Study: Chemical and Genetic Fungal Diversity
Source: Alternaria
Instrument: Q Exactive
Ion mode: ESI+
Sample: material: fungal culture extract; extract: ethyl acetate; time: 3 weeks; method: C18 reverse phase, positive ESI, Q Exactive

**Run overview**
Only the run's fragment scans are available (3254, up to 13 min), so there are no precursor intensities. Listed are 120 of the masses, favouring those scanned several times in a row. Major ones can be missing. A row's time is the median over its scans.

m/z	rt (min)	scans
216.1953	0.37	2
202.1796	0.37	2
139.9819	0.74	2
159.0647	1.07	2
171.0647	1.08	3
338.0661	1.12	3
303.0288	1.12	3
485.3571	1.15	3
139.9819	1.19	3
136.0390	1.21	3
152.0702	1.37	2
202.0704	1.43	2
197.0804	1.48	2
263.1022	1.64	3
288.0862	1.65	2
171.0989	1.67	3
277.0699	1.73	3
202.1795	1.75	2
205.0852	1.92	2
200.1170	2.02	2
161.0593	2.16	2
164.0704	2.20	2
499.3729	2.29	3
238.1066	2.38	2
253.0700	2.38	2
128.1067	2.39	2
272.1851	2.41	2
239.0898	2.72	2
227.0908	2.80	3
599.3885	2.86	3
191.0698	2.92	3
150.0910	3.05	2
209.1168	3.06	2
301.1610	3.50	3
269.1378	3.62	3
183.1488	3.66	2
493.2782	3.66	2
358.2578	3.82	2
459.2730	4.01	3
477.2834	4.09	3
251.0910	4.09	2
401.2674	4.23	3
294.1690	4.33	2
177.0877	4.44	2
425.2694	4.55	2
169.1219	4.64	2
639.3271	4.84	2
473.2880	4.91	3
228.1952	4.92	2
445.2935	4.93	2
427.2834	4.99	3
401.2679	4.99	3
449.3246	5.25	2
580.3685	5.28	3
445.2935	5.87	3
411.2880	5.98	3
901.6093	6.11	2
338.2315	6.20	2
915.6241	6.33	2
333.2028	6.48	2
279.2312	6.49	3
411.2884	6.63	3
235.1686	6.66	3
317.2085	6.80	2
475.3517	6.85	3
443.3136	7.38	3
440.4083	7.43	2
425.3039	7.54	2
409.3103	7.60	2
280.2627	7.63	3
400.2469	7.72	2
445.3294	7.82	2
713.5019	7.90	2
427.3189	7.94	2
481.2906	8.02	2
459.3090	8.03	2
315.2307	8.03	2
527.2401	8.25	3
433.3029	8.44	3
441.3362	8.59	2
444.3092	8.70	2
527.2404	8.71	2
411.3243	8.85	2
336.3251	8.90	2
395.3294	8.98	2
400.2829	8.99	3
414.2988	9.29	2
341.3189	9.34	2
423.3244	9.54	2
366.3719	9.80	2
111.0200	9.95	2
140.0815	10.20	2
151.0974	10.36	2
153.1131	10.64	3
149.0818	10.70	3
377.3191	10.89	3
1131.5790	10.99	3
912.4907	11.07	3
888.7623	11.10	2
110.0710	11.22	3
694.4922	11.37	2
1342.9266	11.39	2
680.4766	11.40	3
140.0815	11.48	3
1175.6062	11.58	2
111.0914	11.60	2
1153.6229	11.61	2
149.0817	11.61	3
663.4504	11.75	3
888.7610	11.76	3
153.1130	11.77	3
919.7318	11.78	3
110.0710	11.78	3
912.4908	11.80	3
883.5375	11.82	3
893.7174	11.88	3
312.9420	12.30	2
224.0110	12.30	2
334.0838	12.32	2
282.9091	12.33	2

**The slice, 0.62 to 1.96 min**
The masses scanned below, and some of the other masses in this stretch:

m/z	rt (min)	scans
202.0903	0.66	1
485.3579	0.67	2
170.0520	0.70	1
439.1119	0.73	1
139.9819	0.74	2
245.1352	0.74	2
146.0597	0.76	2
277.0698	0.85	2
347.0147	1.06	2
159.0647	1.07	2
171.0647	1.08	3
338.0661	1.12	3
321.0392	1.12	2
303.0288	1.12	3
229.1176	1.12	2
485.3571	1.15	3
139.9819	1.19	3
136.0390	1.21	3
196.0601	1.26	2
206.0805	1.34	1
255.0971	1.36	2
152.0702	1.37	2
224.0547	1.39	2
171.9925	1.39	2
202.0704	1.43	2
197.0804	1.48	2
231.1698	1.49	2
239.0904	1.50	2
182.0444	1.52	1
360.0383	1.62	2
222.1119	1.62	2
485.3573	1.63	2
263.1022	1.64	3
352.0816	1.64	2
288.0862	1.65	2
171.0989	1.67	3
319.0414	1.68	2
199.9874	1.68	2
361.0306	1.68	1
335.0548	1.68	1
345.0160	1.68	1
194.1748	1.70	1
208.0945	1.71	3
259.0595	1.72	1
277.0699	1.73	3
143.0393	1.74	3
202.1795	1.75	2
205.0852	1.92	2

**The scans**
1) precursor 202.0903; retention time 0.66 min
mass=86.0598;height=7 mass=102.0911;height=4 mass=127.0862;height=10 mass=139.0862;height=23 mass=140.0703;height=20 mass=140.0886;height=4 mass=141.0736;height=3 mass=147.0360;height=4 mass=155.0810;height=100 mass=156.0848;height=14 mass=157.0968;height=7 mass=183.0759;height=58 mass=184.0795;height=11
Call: C8H13N2O4+; most likely C8H12N2O4 as [M+H]+. No structure assigned. The selected precursor is its M+1 isotope peak.

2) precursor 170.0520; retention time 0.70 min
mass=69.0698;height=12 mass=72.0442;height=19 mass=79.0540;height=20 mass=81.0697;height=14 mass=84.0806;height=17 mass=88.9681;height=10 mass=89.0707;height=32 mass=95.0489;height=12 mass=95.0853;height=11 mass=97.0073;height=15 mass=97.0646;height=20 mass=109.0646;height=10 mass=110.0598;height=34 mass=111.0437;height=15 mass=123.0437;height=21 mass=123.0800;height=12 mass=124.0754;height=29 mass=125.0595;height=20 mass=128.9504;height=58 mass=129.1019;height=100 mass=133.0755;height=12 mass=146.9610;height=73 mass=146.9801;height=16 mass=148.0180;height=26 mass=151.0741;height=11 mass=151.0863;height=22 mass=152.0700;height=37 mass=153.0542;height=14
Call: Low-mass fragments fit 124.0754 C7H10NO+, 110.0598 C6H8NO+, 109.0646 C7H9O+, 97.0646 C6H9O+, 95.0489 C6H7O+, 89.0707 C3H9N2O+, 72.0442 C3H6NO+. No confident formula. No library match.

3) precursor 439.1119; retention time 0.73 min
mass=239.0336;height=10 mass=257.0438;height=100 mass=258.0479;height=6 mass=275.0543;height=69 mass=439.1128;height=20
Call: Candidate ion formulas, none certain: C22H19N2O8+ 0.54. Top candidate: [M+H]+ of C22H18N2O8. If C22H19N2O8+: assigned ions: 275.0543 C14H11O6+, 257.0438 C14H9O5+. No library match.

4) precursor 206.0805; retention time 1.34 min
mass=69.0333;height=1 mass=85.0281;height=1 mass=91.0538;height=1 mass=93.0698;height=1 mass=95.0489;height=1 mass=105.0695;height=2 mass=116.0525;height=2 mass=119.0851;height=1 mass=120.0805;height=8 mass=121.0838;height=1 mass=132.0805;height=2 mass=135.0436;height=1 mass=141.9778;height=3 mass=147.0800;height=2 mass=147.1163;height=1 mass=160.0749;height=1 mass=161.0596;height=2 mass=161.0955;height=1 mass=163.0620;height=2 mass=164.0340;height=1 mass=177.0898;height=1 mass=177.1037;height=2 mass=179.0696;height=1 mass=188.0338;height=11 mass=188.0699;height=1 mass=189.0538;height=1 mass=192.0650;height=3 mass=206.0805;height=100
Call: The ion is C11H12NO3+.
Peaks:
69.0333 C4H5O+
85.0281 C4H5O2+
91.0538 C7H7+
93.0698 C7H9+
95.0489 C6H7O+
105.0695 C8H9+
119.0851 C9H11+ (C2HNO3 lost)
120.0805 C8H10N+ (C3H2O3 lost)
132.0805 C9H10N+ (C2H2O3 lost)
135.0436 C8H7O2+ (C3H5NO lost)
147.0800 C10H11O+ (CHNO2 lost)
160.0749 C10H10NO+ (CH2O2 lost)
161.0596 C10H9O2+ (CH3NO lost)
163.0620 C9H9NO2+•
164.0340 C8H6NO3+ (C3H6 lost)
179.0696 C10H11O3+ (HCN lost)
188.0699 C11H10NO2+ (H2O lost)
189.0538 C11H9O3+ (NH3 lost)
192.0650 C10H10NO3+ (CH2 lost)
206.0805 C11H12NO3+ (precursor)

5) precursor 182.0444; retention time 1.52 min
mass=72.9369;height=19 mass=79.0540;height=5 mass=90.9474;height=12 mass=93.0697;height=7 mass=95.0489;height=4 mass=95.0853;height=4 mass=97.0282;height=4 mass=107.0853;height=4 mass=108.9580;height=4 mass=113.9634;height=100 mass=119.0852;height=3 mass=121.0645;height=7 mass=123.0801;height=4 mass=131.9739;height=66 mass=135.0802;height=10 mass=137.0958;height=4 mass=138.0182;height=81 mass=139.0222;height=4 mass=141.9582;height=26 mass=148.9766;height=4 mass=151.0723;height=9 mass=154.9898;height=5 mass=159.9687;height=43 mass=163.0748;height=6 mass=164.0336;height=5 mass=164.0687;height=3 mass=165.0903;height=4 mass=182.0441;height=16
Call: Tentative composition C8H8NO4+. The call may need more than this one scan. Some main peaks are unassigned, so the spectrum may be mixed.

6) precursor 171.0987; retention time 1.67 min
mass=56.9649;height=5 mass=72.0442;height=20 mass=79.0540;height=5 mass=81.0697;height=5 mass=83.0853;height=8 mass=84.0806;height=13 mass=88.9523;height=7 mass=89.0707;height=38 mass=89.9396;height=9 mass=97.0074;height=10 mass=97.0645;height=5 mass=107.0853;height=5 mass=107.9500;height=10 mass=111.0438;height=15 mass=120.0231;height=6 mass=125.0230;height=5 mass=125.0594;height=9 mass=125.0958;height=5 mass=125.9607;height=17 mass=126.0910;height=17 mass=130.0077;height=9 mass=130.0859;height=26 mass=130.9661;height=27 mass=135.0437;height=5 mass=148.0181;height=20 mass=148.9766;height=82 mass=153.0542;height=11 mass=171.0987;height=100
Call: Low-mass fragments fit 130.0859 C6H12NO2+, 126.0910 C7H12NO+, 125.0594 C7H9O2+, 111.0438 C6H7O2+, 97.0645 C6H9O+. No confident formula. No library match.

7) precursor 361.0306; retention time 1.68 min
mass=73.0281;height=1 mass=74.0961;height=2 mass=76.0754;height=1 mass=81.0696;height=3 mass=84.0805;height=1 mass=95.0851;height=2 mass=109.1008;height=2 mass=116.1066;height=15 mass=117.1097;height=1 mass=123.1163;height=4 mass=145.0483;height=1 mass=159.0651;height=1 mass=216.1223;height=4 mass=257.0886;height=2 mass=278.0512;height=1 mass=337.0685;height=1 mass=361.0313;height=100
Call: Tentative composition C15H14KO8+. Another ion of the same compound would help confirm this.

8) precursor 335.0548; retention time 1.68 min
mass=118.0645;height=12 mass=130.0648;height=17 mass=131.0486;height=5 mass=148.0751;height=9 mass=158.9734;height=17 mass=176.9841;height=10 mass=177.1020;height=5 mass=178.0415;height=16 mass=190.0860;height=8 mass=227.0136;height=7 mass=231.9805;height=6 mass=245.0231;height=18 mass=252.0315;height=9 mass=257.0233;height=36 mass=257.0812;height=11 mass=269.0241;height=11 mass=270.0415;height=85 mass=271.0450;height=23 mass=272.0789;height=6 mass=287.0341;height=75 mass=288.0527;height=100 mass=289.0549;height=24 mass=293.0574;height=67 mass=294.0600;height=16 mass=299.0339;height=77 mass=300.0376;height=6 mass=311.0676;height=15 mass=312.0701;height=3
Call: C13H17Cl2N2O4+; most likely C13H16Cl2N2O4 as [M+H]+. No structure assigned. Likely class: Benzene and substituted derivatives.
Possible structures for C13H16Cl2N2O4 [M+H]+ (probability):
CC(=O)Nc1ccc(C(O)C(CO)NC(=O)C(Cl)Cl)cc1 0.50
something else 0.50
Peaks:
118.0645 C8H8N+
130.0648 C9H8N+
131.0486 C9H7O+
148.0751 C9H10NO+
177.1020 C10H13N2O+
178.0415 C10H9ClN+
190.0860 C11H12NO2+
227.0136 C10H9Cl2N2+
245.0231 C10H11Cl2N2O+ (C3H6O3 lost)
257.0233 C11H11Cl2N2O+ (C2H6O3 lost)
257.0812 C12H16ClNO3+•
269.0241 C12H11Cl2N2O+
287.0341 C12H13Cl2N2O2+ (CH4O2 lost)
293.0574 C12H17Cl2NO3+•
299.0339 C13H13Cl2N2O2+ (2 H2O lost)

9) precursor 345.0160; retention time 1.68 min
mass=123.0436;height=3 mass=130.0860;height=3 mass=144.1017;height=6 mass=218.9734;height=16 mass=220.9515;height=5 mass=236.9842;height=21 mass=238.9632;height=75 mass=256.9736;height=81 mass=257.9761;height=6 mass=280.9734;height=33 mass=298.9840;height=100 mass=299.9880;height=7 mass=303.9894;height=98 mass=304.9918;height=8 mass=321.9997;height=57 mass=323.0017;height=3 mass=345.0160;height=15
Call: Likely inorganic or metal-containing ion.

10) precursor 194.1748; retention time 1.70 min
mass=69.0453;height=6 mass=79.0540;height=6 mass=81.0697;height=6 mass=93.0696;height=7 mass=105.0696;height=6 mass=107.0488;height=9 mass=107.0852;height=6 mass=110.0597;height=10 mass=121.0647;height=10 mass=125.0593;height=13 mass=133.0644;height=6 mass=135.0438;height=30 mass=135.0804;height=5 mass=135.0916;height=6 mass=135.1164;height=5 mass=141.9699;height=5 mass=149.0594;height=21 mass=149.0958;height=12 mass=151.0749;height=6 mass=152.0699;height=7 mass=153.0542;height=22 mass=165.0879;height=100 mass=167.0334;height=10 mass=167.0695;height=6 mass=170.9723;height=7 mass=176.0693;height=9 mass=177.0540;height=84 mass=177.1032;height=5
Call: No confident formula. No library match.

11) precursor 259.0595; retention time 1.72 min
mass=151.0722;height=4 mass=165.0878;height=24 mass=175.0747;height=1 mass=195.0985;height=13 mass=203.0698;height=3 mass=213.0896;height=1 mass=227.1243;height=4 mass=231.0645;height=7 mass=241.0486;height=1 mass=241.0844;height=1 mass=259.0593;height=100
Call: The ion is C14H11O5+. This scan alone may not settle the call.

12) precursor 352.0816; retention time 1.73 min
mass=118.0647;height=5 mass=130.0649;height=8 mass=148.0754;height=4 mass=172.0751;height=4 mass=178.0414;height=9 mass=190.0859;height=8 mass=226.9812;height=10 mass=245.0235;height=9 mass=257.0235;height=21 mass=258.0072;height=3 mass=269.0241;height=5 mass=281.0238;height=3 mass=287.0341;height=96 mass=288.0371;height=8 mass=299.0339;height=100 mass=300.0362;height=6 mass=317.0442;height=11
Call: [M+NH4]+ of C13H16Cl2N2O4; best candidate, uncertain: CC(=O)Nc1ccc(C(O)C(CO)NC(=O)C(Cl)Cl)cc1. Likely class: Benzene and substituted derivatives.
Possible structures for C13H16Cl2N2O4 [M+NH4]+ (probability):
CC(=O)Nc1ccc(C(O)C(CO)NC(=O)C(Cl)Cl)cc1 0.67
CC(=O)Nc1cccc(C(O)C(CO)NC(=O)C(Cl)Cl)c1 (in silico) 0.03
something else 0.30
Peaks:
118.0647 C8H8N+
130.0649 C9H8N+
178.0414 C10H9ClN+
190.0859 C11H12NO2+
245.0235 C10H11Cl2N2O+
257.0235 C11H11Cl2N2O+
269.0241 C12H11Cl2N2O+
287.0341 C12H13Cl2N2O2+
299.0339 C13H13Cl2N2O2+ (2 H2O + NH3 lost)
317.0442 C13H15Cl2N2O3+ (H2O + NH3 lost)

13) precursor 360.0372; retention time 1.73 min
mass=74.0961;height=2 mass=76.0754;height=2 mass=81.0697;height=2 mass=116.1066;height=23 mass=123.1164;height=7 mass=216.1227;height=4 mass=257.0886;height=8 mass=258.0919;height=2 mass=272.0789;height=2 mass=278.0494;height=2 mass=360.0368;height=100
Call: Low-mass fragments fit 123.1164 C9H15+, 116.1066 C6H14NO+, 81.0697 C6H9+, 76.0754 C3H10NO+, 74.0961 C4H12N+. Candidate ion formulas, none certain: C12H17ClNNaO6P+ 0.09. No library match.

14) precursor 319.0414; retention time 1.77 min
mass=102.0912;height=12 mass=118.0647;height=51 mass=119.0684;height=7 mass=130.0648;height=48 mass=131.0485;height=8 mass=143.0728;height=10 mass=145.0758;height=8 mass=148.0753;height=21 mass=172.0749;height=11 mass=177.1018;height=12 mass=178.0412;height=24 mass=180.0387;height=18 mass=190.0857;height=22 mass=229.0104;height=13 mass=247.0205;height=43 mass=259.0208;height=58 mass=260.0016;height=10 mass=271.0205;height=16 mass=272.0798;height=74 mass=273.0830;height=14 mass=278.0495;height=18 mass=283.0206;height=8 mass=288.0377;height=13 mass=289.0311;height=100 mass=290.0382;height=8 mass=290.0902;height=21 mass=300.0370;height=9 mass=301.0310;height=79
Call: Likely metal adduct ion.

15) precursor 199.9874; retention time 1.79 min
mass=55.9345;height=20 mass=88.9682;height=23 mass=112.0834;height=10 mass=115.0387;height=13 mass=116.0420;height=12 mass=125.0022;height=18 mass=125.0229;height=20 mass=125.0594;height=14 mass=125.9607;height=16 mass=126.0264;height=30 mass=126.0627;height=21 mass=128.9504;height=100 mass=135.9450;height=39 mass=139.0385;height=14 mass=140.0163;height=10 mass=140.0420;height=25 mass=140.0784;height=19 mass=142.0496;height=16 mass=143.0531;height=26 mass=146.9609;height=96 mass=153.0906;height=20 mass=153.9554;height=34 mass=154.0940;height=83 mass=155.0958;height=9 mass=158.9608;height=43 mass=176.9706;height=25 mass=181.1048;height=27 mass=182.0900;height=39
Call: Probably not a sample metabolite as such: iron adduct ion, FeC5H8N2O3+. This scan alone may not settle the call.

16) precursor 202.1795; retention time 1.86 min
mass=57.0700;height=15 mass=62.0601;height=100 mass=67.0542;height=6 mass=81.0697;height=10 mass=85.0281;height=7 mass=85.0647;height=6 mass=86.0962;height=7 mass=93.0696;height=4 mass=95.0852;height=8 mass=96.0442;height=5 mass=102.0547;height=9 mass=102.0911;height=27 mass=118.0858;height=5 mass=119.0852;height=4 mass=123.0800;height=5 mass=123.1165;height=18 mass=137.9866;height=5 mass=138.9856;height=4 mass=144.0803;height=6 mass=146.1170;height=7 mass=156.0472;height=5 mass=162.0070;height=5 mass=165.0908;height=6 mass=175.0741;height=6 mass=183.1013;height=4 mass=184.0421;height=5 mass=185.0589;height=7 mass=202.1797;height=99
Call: C11H24NO2+; most likely C11H23NO2 as [M+H]+. No structure assigned.
Possible structures for C11H23NO2 [M+H]+ (probability):
4-Hydroxy-1-(2-hydroxyethyl)-2,2,6,6-tetramethylpiperidine, CC1(C)CC(O)CC(C)(C)N1CCO 0.22
N-(2-hydroxyethyl)nonanamide, CCCCCCCCC(=O)NCCO 0.21
N-(2-hydroxyethyl)-7-methyloctanamide, CC(C)CCCCCC(=O)NCCO 0.08
something else 0.49
Peaks:
57.0700 C4H9+
62.0601 C2H8NO+
67.0542 C5H7+
81.0697 C6H9+
85.0281 C4H5O2+
85.0647 C5H9O+
86.0962 C5H12N+
95.0852 C7H11+
102.0547 C4H8NO2+
102.0911 C5H12NO+
118.0858 C5H12NO2+ (C6H12 lost)
123.1165 C9H15+
146.1170 C7H16NO2+ (C4H8 lost)
202.1797 C11H24NO2+ (precursor)

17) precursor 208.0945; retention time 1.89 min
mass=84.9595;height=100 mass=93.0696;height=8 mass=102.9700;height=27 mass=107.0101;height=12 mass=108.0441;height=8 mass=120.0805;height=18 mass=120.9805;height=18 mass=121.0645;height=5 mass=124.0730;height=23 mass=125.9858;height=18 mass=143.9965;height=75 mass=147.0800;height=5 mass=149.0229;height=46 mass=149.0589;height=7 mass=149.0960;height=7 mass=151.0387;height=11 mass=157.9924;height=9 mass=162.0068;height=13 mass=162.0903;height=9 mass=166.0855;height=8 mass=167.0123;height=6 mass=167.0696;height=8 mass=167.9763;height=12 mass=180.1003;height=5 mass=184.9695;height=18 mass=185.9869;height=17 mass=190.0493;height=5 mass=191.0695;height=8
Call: Tentative composition C9H15NNaO3+. The call may need more than this one scan. Some main peaks are unassigned, so the spectrum may be mixed.

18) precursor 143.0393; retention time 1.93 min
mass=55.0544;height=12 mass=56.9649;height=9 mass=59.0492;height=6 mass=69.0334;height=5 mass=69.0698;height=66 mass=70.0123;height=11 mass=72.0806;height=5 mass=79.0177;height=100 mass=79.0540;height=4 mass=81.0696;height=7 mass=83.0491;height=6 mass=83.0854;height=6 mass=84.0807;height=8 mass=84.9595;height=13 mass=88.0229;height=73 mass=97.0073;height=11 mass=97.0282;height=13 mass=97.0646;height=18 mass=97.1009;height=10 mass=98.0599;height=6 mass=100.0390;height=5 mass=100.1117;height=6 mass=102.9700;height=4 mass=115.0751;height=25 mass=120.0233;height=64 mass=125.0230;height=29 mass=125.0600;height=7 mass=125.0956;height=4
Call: Low-mass fragments fit 98.0599 C5H8NO+, 97.0646 C6H9O+, 83.0491 C5H7O+, 81.0696 C6H9+, 69.0698 C5H9+, 69.0334 C4H5O+. No confident formula. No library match.

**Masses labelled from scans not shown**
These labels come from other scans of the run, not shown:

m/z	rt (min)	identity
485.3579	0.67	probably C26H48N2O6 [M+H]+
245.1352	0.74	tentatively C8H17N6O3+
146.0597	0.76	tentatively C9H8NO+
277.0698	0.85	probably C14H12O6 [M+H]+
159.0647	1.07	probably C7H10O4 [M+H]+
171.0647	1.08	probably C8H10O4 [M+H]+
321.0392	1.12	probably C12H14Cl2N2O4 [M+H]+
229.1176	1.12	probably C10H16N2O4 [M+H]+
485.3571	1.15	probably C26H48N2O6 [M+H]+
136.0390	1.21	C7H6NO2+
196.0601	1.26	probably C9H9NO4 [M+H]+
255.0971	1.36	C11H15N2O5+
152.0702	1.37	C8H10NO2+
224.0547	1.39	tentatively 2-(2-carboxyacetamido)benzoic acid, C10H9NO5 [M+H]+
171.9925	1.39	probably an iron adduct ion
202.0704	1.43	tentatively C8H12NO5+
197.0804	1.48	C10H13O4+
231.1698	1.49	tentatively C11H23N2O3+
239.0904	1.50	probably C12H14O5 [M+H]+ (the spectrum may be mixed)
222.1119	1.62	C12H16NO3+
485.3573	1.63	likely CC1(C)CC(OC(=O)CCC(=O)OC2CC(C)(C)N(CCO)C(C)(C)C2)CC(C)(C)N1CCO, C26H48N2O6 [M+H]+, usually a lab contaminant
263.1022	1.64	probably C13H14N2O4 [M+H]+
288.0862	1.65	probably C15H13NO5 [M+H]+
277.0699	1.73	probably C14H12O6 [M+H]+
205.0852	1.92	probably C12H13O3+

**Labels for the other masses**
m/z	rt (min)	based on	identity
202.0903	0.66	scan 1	perhaps an isotope peak of C8H13N2O4+
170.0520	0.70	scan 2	unlabelled
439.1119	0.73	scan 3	unlabelled
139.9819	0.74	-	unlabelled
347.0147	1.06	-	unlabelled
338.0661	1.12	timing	probably [M+NH4]+ of the molecule that gives 321.0392 (C12H14Cl2N2O4)
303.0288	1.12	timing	probably [M+H-H2O]+ of the molecule that gives 321.0392 (C12H14Cl2N2O4)
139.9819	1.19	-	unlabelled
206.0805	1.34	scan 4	C11H12NO3+
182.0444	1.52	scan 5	tentatively C8H8NO4+ (the spectrum may be mixed)
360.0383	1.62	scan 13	unlabelled
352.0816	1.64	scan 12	tentatively CC(=O)Nc1ccc(C(O)C(CO)NC(=O)C(Cl)Cl)cc1, C13H16Cl2N2O4 [M+NH4]+
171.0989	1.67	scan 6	unlabelled
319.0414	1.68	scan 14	probably a metal adduct ion
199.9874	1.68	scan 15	probably an iron adduct ion
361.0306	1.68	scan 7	tentatively C15H14KO8+
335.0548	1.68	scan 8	probably C13H16Cl2N2O4 [M+H]+
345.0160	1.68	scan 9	probably an inorganic or metal-containing ion
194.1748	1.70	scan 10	unlabelled
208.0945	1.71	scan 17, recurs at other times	tentatively C9H15NNaO3+ (the spectrum may be mixed) (perhaps background, or a peak's tail)
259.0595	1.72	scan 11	probably C14H11O5+
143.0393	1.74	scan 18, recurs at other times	unlabelled (perhaps background, or a peak's tail)
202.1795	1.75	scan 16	probably C11H23NO2 [M+H]+

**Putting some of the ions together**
- At 1.12 min, 3 masses probably come from one molecule, C12H14Cl2N2O4: 321.0392 [M+H]+, 338.0661 [M+NH4]+ and 303.0288 [M+H-H2O]+.